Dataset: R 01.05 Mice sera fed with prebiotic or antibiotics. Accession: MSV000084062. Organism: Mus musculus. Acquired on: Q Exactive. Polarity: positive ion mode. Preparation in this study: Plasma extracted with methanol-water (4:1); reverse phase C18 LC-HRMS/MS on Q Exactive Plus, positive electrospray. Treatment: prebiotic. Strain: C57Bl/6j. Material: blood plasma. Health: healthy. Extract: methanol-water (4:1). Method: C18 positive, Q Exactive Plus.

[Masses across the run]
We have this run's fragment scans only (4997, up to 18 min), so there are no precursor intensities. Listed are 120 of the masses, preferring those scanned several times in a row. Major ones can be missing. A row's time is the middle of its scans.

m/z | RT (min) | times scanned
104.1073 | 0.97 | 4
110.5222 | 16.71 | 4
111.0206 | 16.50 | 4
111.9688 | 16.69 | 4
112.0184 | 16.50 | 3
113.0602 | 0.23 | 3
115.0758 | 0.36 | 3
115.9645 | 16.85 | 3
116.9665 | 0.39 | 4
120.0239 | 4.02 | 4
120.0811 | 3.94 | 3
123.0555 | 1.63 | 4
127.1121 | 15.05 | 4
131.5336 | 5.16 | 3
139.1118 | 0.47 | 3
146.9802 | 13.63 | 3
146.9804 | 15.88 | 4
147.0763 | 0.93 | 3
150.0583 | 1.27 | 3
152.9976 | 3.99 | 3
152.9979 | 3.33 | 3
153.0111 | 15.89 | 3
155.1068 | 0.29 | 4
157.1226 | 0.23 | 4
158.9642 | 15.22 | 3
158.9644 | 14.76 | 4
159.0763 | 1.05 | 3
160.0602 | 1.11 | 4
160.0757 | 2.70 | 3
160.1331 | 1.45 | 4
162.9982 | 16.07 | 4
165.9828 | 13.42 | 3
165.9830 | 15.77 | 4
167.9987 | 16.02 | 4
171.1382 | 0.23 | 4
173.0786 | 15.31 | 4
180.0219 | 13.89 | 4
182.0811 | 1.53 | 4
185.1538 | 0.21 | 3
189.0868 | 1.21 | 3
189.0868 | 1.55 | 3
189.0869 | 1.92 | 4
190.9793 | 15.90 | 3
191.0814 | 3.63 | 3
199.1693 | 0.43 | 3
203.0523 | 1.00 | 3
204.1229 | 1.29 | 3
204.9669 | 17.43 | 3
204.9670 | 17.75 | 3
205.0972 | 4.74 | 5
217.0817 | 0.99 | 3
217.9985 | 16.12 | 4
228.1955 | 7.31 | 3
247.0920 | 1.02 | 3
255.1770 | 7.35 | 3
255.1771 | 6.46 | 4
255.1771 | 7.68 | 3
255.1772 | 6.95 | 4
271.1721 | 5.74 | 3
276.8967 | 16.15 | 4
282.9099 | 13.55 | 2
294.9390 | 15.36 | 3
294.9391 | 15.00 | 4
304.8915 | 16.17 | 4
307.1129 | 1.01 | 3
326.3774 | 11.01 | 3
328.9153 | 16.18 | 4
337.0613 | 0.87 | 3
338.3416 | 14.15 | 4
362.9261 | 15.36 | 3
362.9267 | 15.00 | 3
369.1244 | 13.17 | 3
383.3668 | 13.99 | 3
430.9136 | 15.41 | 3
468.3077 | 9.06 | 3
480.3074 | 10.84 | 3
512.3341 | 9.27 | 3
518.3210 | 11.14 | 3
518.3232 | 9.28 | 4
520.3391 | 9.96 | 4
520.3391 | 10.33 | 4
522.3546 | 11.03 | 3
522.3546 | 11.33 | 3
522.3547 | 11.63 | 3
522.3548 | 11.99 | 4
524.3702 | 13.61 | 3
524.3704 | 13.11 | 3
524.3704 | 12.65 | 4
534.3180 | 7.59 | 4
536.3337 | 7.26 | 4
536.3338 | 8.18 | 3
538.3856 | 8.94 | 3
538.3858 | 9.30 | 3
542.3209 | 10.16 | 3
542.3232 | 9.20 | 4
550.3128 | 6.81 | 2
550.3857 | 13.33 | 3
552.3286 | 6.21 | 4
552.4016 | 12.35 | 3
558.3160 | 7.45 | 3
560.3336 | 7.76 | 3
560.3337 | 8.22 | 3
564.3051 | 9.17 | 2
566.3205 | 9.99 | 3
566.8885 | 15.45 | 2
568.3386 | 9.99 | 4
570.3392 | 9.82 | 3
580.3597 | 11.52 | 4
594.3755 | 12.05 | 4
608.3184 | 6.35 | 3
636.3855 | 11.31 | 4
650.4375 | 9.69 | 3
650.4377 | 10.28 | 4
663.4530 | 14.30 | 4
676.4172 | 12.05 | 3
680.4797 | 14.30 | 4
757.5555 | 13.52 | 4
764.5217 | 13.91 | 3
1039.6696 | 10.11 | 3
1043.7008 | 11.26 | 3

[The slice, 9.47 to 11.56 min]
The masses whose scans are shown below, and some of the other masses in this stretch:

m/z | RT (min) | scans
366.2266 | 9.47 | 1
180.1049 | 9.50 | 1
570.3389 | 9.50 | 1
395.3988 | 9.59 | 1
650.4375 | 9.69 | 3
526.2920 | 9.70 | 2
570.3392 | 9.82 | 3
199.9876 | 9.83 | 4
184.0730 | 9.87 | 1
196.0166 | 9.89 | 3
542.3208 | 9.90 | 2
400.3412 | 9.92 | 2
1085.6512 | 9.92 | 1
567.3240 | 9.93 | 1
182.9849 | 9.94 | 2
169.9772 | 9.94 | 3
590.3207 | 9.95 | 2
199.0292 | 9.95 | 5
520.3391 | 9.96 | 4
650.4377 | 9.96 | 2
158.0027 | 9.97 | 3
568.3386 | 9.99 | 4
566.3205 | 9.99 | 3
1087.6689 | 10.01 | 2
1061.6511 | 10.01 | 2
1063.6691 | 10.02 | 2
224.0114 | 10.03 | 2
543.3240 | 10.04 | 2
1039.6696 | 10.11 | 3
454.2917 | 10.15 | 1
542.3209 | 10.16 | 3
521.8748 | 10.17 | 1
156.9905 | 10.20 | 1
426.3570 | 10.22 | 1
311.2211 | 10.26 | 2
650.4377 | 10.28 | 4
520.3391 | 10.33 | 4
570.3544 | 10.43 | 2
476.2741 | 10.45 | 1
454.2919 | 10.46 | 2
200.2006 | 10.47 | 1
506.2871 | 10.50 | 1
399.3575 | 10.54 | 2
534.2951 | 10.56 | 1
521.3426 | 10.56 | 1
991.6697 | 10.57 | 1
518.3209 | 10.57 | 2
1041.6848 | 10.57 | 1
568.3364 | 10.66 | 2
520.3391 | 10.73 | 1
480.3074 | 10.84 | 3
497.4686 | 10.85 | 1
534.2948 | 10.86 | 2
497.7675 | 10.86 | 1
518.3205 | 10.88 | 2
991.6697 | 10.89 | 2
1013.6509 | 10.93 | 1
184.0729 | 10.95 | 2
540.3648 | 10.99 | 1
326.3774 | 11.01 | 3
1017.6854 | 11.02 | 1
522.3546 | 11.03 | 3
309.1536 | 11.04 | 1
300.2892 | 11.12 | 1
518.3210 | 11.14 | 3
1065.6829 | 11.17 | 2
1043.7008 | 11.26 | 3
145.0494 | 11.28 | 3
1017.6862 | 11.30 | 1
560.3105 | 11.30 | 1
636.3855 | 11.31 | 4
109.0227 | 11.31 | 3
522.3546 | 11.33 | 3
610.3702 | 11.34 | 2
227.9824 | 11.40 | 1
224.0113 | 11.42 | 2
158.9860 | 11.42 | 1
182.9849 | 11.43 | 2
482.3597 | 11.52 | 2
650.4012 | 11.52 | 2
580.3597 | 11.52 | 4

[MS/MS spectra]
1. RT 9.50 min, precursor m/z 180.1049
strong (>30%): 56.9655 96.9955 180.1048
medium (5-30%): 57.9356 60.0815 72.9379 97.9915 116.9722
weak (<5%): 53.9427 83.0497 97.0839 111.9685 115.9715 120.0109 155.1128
No annotation.

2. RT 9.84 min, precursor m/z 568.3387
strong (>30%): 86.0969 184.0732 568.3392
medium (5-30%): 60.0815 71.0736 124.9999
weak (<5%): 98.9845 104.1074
Level 3: LPC 22:6 | C30H50NO7P | [M+H]+.
Peak formulas, by exact mass:
  m/z 60.0815 C3H10N+
  m/z 86.0969 C5H12N+
  m/z 104.1074 C5H14NO+
  m/z 124.9999 C2H6O4P+
  m/z 184.0732 C5H15NO4P+
  m/z 568.3392 C30H51NO7P+ (precursor)

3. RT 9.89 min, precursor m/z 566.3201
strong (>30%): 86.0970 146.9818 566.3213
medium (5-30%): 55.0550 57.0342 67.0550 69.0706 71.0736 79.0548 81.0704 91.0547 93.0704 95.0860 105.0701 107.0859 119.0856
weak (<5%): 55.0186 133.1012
A weak lead: LPC 20:4, C28H50NO7P, [M+Na]+.
Peak formulas, by exact mass:
  m/z 55.0186 C3H3O+
  m/z 55.0550 C4H7+
  m/z 57.0342 C3H5O+
  m/z 67.0550 C5H7+
  m/z 69.0706 C5H9+
  m/z 79.0548 C6H7+
  m/z 81.0704 C6H9+
  m/z 86.0970 C5H12N+
  m/z 91.0547 C7H7+
  m/z 93.0704 C7H9+
  m/z 95.0860 C7H11+
  m/z 105.0701 C8H9+
  m/z 107.0859 C8H11+
  m/z 119.0856 C9H11+
  m/z 133.1012 C10H13+
  m/z 146.9818 C2H5NaO4P+
  m/z 566.3213 C28H50NNaO7P+ (precursor)

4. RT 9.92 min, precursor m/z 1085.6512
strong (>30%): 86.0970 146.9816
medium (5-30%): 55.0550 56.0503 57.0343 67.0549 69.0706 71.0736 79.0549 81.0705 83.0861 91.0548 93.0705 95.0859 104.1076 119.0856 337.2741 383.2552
No confident match or formula.

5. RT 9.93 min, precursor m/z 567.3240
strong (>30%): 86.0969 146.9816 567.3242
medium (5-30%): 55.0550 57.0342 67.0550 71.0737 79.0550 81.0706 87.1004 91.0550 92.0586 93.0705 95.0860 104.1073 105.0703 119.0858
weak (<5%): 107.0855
No confident match or formula.

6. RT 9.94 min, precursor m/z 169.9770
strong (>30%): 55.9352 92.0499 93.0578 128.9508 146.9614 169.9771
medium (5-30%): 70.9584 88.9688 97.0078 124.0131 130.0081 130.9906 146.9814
Reads as inorganic or metal-containing ion.

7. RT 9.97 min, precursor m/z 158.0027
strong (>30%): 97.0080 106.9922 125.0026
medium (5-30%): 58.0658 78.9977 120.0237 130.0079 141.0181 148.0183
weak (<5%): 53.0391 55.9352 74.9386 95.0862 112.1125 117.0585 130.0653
Precursor loses CO to 130.0079.

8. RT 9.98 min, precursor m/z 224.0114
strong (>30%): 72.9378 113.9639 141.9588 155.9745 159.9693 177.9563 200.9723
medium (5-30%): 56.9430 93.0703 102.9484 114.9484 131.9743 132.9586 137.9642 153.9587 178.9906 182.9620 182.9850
Reads as inorganic or metal-containing ion.

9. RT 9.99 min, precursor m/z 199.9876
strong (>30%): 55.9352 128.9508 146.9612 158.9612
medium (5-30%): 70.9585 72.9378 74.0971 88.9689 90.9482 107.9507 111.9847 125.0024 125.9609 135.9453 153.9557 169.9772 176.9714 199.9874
Reads as inorganic or metal-containing ion.

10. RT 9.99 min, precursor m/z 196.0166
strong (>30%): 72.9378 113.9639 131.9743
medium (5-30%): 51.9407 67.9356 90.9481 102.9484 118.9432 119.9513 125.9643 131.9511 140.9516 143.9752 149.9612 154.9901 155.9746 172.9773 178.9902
Reads as inorganic or metal-containing ion.

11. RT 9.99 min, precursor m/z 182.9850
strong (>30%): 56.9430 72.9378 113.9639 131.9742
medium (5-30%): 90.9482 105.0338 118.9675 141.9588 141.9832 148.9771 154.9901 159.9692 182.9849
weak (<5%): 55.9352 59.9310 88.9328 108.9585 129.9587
Reads as inorganic or metal-containing ion.

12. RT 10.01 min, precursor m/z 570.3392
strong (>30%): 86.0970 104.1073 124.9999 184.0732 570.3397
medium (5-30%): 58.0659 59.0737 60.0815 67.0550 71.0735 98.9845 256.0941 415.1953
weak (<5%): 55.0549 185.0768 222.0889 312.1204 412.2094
Candidate ion formulas, none certain: C31H49NNaO7+ 0.26.

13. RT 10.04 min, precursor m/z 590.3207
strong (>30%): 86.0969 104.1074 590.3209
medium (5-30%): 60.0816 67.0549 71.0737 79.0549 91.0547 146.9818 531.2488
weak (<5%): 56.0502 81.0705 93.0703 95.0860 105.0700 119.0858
This mass peaks at the same time as that of scan 2, and together they fit one molecule, C30H50NO7P, as [M+H]+ there and [M+Na]+ here. A weak lead: LPC 22:6, C30H50NO7P, [M+Na]+.
Peak formulas, by exact mass:
  m/z 60.0816 C3H10N+
  m/z 67.0549 C5H7+
  m/z 79.0549 C6H7+
  m/z 86.0969 C5H12N+
  m/z 91.0547 C7H7+
  m/z 104.1074 C5H14NO+
  m/z 146.9818 C2H5NaO4P+
  m/z 531.2488 C27H41NaO7P+ (C3H9N lost)
  m/z 590.3209 C30H50NNaO7P+ (precursor)

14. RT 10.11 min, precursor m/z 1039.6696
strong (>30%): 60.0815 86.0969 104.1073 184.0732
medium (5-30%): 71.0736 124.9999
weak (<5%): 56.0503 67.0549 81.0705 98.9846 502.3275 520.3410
Ion formula probably C52H101N2O14P2+. Likely class: Glycerophospholipids.
Peak formulas, by exact mass:
  m/z 60.0815 C3H10N+
  m/z 86.0969 C5H12N+
  m/z 104.1073 C5H14NO+
  m/z 124.9999 C2H6O4P+
  m/z 184.0732 C5H15NO4P+

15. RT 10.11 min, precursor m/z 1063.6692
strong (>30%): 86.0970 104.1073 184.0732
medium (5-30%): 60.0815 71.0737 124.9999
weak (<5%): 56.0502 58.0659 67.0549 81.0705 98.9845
No annotation.

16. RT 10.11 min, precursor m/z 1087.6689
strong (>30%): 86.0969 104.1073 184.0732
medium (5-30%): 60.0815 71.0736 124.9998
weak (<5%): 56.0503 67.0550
This mass peaks at the same time as that of scan 3, and together they fit one molecule, C28H50NO7P, as [M+Na]+ there and [2M+H]+ here. Probably LPC 20:4, C28H50NO7P, as [2M+H]+. Another ion of the same compound would help confirm this.
Peak formulas, by exact mass:
  m/z 60.0815 C3H10N+
  m/z 86.0969 C5H12N+
  m/z 104.1073 C5H14NO+
  m/z 124.9998 C2H6O4P+
  m/z 184.0732 C5H15NO4P+

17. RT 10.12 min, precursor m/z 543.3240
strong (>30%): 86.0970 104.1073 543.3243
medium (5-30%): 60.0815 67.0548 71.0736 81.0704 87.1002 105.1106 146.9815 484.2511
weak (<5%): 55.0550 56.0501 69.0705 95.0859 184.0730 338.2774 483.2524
Probably LPC 18:2, C26H50NO7P, as [M+Na]+. What was isolated is the M+1 isotope of that ion.

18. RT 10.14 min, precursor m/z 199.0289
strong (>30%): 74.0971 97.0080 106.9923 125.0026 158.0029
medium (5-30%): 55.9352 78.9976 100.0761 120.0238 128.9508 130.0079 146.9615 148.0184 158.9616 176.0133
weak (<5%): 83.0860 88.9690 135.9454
No annotation.

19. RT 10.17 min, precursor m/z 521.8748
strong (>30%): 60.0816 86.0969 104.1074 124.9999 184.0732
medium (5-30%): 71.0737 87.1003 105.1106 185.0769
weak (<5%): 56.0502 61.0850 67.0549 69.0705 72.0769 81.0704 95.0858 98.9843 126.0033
No annotation.

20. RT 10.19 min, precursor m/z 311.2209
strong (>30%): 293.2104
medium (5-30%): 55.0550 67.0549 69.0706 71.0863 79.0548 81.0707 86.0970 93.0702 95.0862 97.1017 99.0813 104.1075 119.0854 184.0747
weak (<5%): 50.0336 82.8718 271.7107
Composition C18H31O4+; not identified further.

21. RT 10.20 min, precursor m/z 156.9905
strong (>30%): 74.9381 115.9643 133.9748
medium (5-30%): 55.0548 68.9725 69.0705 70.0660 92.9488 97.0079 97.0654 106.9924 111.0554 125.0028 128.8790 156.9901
Reads as inorganic or metal-containing ion.

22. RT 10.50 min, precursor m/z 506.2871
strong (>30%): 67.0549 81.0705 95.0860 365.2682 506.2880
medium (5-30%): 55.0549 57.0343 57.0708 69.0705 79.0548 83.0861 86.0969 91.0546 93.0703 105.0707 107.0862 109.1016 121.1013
Ion formula probably C24H45NO8P+. Likely class: Glycerophospholipids.
Peak formulas, by exact mass:
  m/z 55.0549 C4H7+
  m/z 57.0343 C3H5O+
  m/z 57.0708 C4H9+
  m/z 67.0549 C5H7+
  m/z 69.0705 C5H9+
  m/z 79.0548 C6H7+
  m/z 81.0705 C6H9+
  m/z 83.0861 C6H11+
  m/z 86.0969 C5H12N+
  m/z 91.0546 C7H7+
  m/z 93.0703 C7H9+
  m/z 95.0860 C7H11+
  m/z 105.0707 C8H9+
  m/z 107.0862 C8H11+
  m/z 109.1016 C8H13+
  m/z 121.1013 C9H13+
  m/z 365.2682 C22H37O4+
  m/z 506.2880 C24H45NO8P+ (precursor)

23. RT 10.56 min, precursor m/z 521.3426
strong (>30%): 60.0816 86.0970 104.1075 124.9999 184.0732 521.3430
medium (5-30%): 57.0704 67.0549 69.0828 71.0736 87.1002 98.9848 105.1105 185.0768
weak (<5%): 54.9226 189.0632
Probably LPC 18:2, C26H51NO7P, as [M]+. What was isolated is the M+1 isotope of that ion.

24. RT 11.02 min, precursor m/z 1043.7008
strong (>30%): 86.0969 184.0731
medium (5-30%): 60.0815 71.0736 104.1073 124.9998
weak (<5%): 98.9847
Probably LPC 18:1, C26H52NO7P, as [2M+H]+. Another ion of the same compound would help confirm this.
Peak formulas, by exact mass:
  m/z 60.0815 C3H10N+
  m/z 86.0969 C5H12N+
  m/z 104.1073 C5H14NO+
  m/z 124.9998 C2H6O4P+
  m/z 184.0731 C5H15NO4P+

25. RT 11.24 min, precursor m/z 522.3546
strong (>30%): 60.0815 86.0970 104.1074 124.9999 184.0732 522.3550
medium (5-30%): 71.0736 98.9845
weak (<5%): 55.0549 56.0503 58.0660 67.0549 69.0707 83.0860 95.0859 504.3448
This mass peaks at the same time as that of scan 24, and together they fit one molecule, C26H52NO7P, as [2M+H]+ there and [M+H]+ here. LPC 18:1, C26H52NO7P, [M+H]+; lysophosphatidylcholine by its class-specific fragments.
Peak formulas, by exact mass:
  m/z 55.0549 C4H7+
  m/z 60.0815 C3H10N+
  m/z 86.0970 C5H12N+
  m/z 98.9845 H4O4P+
  m/z 104.1074 C5H14NO+
  m/z 124.9999 C2H6O4P+
  m/z 184.0732 C5H15NO4P+
  m/z 522.3550 C26H53NO7P+ (precursor)

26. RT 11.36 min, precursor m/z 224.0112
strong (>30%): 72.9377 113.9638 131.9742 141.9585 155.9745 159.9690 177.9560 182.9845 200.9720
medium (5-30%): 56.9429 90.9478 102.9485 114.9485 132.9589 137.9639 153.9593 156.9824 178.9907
Reads as inorganic or metal-containing ion.

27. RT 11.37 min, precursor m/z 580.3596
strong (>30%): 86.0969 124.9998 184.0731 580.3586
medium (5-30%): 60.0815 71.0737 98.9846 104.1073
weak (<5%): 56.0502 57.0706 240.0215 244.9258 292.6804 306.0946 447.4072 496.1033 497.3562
Ion C28H55NO9P+, likely [M+H]+ of C28H54NO9P; structure open. Likely class: Glycerophospholipids.
Peak formulas, by exact mass:
  m/z 57.0706 C4H9+
  m/z 60.0815 C3H10N+
  m/z 86.0969 C5H12N+
  m/z 98.9846 H4O4P+
  m/z 104.1073 C5H14NO+
  m/z 124.9998 C2H6O4P+
  m/z 184.0731 C5H15NO4P+
  m/z 580.3586 C28H55NO9P+ (precursor)

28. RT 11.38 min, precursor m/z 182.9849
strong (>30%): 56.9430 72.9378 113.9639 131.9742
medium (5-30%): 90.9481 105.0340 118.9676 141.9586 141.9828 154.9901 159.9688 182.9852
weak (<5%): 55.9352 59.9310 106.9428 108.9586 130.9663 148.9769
Reads as inorganic or metal-containing ion.

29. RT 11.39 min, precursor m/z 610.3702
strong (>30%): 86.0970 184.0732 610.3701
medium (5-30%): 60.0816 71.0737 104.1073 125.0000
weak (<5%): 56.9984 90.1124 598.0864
A weak lead: PC 21:1;O2, C29H56NO10P, [M+H]+.
Peak formulas, by exact mass:
  m/z 60.0816 C3H10N+
  m/z 86.0970 C5H12N+
  m/z 104.1073 C5H14NO+
  m/z 125.0000 C2H6O4P+
  m/z 184.0732 C5H15NO4P+
  m/z 610.3701 C29H57NO10P+ (precursor)

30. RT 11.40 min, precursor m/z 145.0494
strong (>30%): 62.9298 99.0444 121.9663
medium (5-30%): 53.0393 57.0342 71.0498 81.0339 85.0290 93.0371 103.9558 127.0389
Composition C6H9O4+; not identified further. Much of the strong signal is not assigned to this ion.

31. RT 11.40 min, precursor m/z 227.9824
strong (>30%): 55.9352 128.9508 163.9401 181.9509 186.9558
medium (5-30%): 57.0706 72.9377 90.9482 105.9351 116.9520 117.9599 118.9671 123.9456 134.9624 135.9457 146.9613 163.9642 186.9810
Reads as inorganic or metal-containing ion.

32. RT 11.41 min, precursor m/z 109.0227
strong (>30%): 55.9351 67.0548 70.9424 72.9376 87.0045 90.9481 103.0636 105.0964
Reads as inorganic or metal-containing ion. A better scan would help confirm this.

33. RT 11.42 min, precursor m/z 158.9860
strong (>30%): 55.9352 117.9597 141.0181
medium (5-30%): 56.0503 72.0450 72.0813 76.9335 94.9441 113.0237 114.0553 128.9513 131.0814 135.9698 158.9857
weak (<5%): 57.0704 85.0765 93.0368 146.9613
Not annotated.

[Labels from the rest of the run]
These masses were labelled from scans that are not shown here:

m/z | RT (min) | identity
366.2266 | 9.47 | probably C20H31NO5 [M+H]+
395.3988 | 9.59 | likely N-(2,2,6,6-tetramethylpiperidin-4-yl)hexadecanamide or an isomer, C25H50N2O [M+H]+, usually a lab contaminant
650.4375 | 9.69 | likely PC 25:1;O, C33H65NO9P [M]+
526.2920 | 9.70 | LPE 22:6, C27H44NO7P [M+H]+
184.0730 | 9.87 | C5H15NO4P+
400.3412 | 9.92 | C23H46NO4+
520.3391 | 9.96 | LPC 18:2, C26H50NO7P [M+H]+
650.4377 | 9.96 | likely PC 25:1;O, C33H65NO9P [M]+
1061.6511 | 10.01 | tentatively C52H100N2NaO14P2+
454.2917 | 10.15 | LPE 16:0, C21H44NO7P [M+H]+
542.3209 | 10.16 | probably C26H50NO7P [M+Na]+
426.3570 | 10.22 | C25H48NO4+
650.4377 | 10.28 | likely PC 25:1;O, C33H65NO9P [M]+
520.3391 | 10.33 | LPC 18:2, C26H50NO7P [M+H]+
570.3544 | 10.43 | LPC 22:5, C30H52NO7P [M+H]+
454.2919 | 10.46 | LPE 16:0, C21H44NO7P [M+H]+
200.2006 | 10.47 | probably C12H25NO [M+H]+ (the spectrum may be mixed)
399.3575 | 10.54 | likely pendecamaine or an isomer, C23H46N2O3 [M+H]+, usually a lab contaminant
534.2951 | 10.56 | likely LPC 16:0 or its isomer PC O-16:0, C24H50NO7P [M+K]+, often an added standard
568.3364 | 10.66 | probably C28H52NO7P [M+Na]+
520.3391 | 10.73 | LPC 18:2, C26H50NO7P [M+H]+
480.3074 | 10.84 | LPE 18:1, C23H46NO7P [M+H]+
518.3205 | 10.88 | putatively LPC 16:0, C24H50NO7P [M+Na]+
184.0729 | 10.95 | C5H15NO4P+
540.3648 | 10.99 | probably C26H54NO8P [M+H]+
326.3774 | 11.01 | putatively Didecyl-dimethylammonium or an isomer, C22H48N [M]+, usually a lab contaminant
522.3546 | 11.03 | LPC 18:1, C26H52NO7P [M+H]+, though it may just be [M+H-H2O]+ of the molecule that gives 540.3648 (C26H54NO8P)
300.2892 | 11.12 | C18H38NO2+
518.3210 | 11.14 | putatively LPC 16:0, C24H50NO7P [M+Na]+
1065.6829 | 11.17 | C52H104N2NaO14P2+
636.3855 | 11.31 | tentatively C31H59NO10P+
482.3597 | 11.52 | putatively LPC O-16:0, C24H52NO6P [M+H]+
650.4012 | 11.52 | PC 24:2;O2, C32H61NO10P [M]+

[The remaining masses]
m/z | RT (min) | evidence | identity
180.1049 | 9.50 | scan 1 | not assigned
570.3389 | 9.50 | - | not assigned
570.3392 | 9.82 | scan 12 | not assigned
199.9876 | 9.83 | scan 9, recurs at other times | probably an inorganic or metal-containing ion (perhaps background, or a peak's tail)
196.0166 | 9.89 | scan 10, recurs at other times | probably an inorganic or metal-containing ion (perhaps background, or a peak's tail)
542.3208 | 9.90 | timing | probably [M+Na]+ of the molecule that gives 520.3391 (LPC 18:2)
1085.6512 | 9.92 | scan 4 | not assigned
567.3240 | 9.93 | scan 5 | not assigned
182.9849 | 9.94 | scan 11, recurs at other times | probably an inorganic or metal-containing ion (perhaps background, or a peak's tail)
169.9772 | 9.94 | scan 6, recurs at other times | probably an inorganic or metal-containing ion (perhaps background, or a peak's tail)
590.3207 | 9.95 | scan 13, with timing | probably [M+Na]+ of the molecule that gives 568.3386 (LPC 22:6)
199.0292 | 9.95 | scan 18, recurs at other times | not assigned (perhaps background, or a peak's tail)
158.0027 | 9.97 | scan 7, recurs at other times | not assigned (perhaps background, or a peak's tail)
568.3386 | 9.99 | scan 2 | LPC 22:6, C30H50NO7P [M+H]+
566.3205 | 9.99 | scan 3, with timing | probably [M+Na]+ of the molecule that gives 1087.6689 (likely LPC 20:4)
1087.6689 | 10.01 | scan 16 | likely LPC 20:4, C28H50NO7P [2M+H]+
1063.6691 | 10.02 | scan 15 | not assigned
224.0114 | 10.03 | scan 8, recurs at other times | probably an inorganic or metal-containing ion (perhaps background, or a peak's tail)
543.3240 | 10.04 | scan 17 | perhaps an isotope peak of C26H50NNaO7P+
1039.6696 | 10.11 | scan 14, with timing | probably [2M+H]+ of the molecule that gives 542.3209 (C26H50NO7P)
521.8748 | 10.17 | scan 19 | not assigned
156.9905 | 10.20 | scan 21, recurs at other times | probably an inorganic or metal-containing ion (perhaps background, or a peak's tail)
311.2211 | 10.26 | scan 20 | probably C18H31O4+
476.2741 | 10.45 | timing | probably [M+Na]+ of the molecule that gives 454.2919 (LPE 16:0)
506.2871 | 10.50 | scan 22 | tentatively C24H45NO8P+
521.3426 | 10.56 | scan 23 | perhaps an isotope peak of C26H51NO7P+
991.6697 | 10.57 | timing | probably [2M+H]+ of the molecule that gives 534.2951 (likely LPC 16:0 or its isomer PC O-16:0), often an added standard
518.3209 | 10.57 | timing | probably [M+Na]+ of the molecule that gives 534.2951 (likely LPC 16:0 or its isomer PC O-16:0), often an added standard
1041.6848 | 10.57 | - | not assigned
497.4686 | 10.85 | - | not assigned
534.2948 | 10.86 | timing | probably [M+K]+ of the molecule that gives 518.3205 (putatively LPC 16:0)
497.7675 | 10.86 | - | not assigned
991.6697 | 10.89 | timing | probably [2M+H]+ of the molecule that gives 518.3205 (putatively LPC 16:0)
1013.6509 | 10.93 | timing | probably [2M+Na]+ of the molecule that gives 518.3205 (putatively LPC 16:0)
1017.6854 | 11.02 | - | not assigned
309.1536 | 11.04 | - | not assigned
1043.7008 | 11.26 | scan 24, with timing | probably [2M+H]+ of the molecule that gives 522.3546 (LPC 18:1)
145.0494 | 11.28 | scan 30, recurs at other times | probably C6H9O4+ (the spectrum may be mixed) (perhaps background, or a peak's tail)
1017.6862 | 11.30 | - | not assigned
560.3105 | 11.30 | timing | probably [M+K]+ of the molecule that gives 522.3546 (LPC 18:1)
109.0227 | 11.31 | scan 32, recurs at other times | probably an inorganic or metal-containing ion (perhaps background, or a peak's tail)
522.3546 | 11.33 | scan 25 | LPC 18:1, C26H52NO7P [M+H]+
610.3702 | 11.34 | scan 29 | tentatively PC 21:1;O2, C29H56NO10P [M+H]+
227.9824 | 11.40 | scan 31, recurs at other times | probably an inorganic or metal-containing ion (perhaps background, or a peak's tail)
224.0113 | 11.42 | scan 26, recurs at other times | probably an inorganic or metal-containing ion (perhaps background, or a peak's tail)
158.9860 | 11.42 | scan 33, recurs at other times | not assigned (perhaps background, or a peak's tail)
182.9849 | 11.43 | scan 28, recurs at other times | probably an inorganic or metal-containing ion (perhaps background, or a peak's tail)
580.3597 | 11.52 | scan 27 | probably C28H54NO9P [M+H]+

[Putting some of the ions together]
- At 9.96 min, 2 masses probably come from one molecule, LPC 18:2 (C26H50NO7P): 520.3391 [M+H]+ and 542.3208 [M+Na]+.
- At 9.99 min, 2 masses probably come from one molecule, LPC 22:6 (C30H50NO7P): 568.3386 [M+H]+ and 590.3207 [M+Na]+.
- At 10.01 min, 2 masses probably come from one molecule, likely LPC 20:4 (C28H50NO7P): 1087.6689 [2M+H]+ and 566.3205 [M+Na]+.
- At 10.16 min, 2 masses probably come from one molecule, C26H50NO7P: 542.3209 [M+Na]+ and 1039.6696 [2M+H]+.
- At 10.46 min, 2 masses probably come from one molecule, LPE 16:0 (C21H44NO7P): 454.2919 [M+H]+ and 476.2741 [M+Na]+.
- At 10.56 min, 3 masses probably come from one molecule, likely LPC 16:0 or its isomer PC O-16:0 (C24H50NO7P), often an added standard: 534.2951 [M+K]+, 518.3209 [M+Na]+ and 991.6697 [2M+H]+.
- At 10.88 min, 4 masses probably come from one molecule, putatively LPC 16:0 (C24H50NO7P): 518.3205 [M+Na]+, 534.2948 [M+K]+, 991.6697 [2M+H]+ and 1013.6509 [2M+Na]+.
- At 11.33 min, 3 masses probably come from one molecule, LPC 18:1 (C26H52NO7P): 522.3546 [M+H]+, 560.3105 [M+K]+ and 1043.7008 [2M+H]+.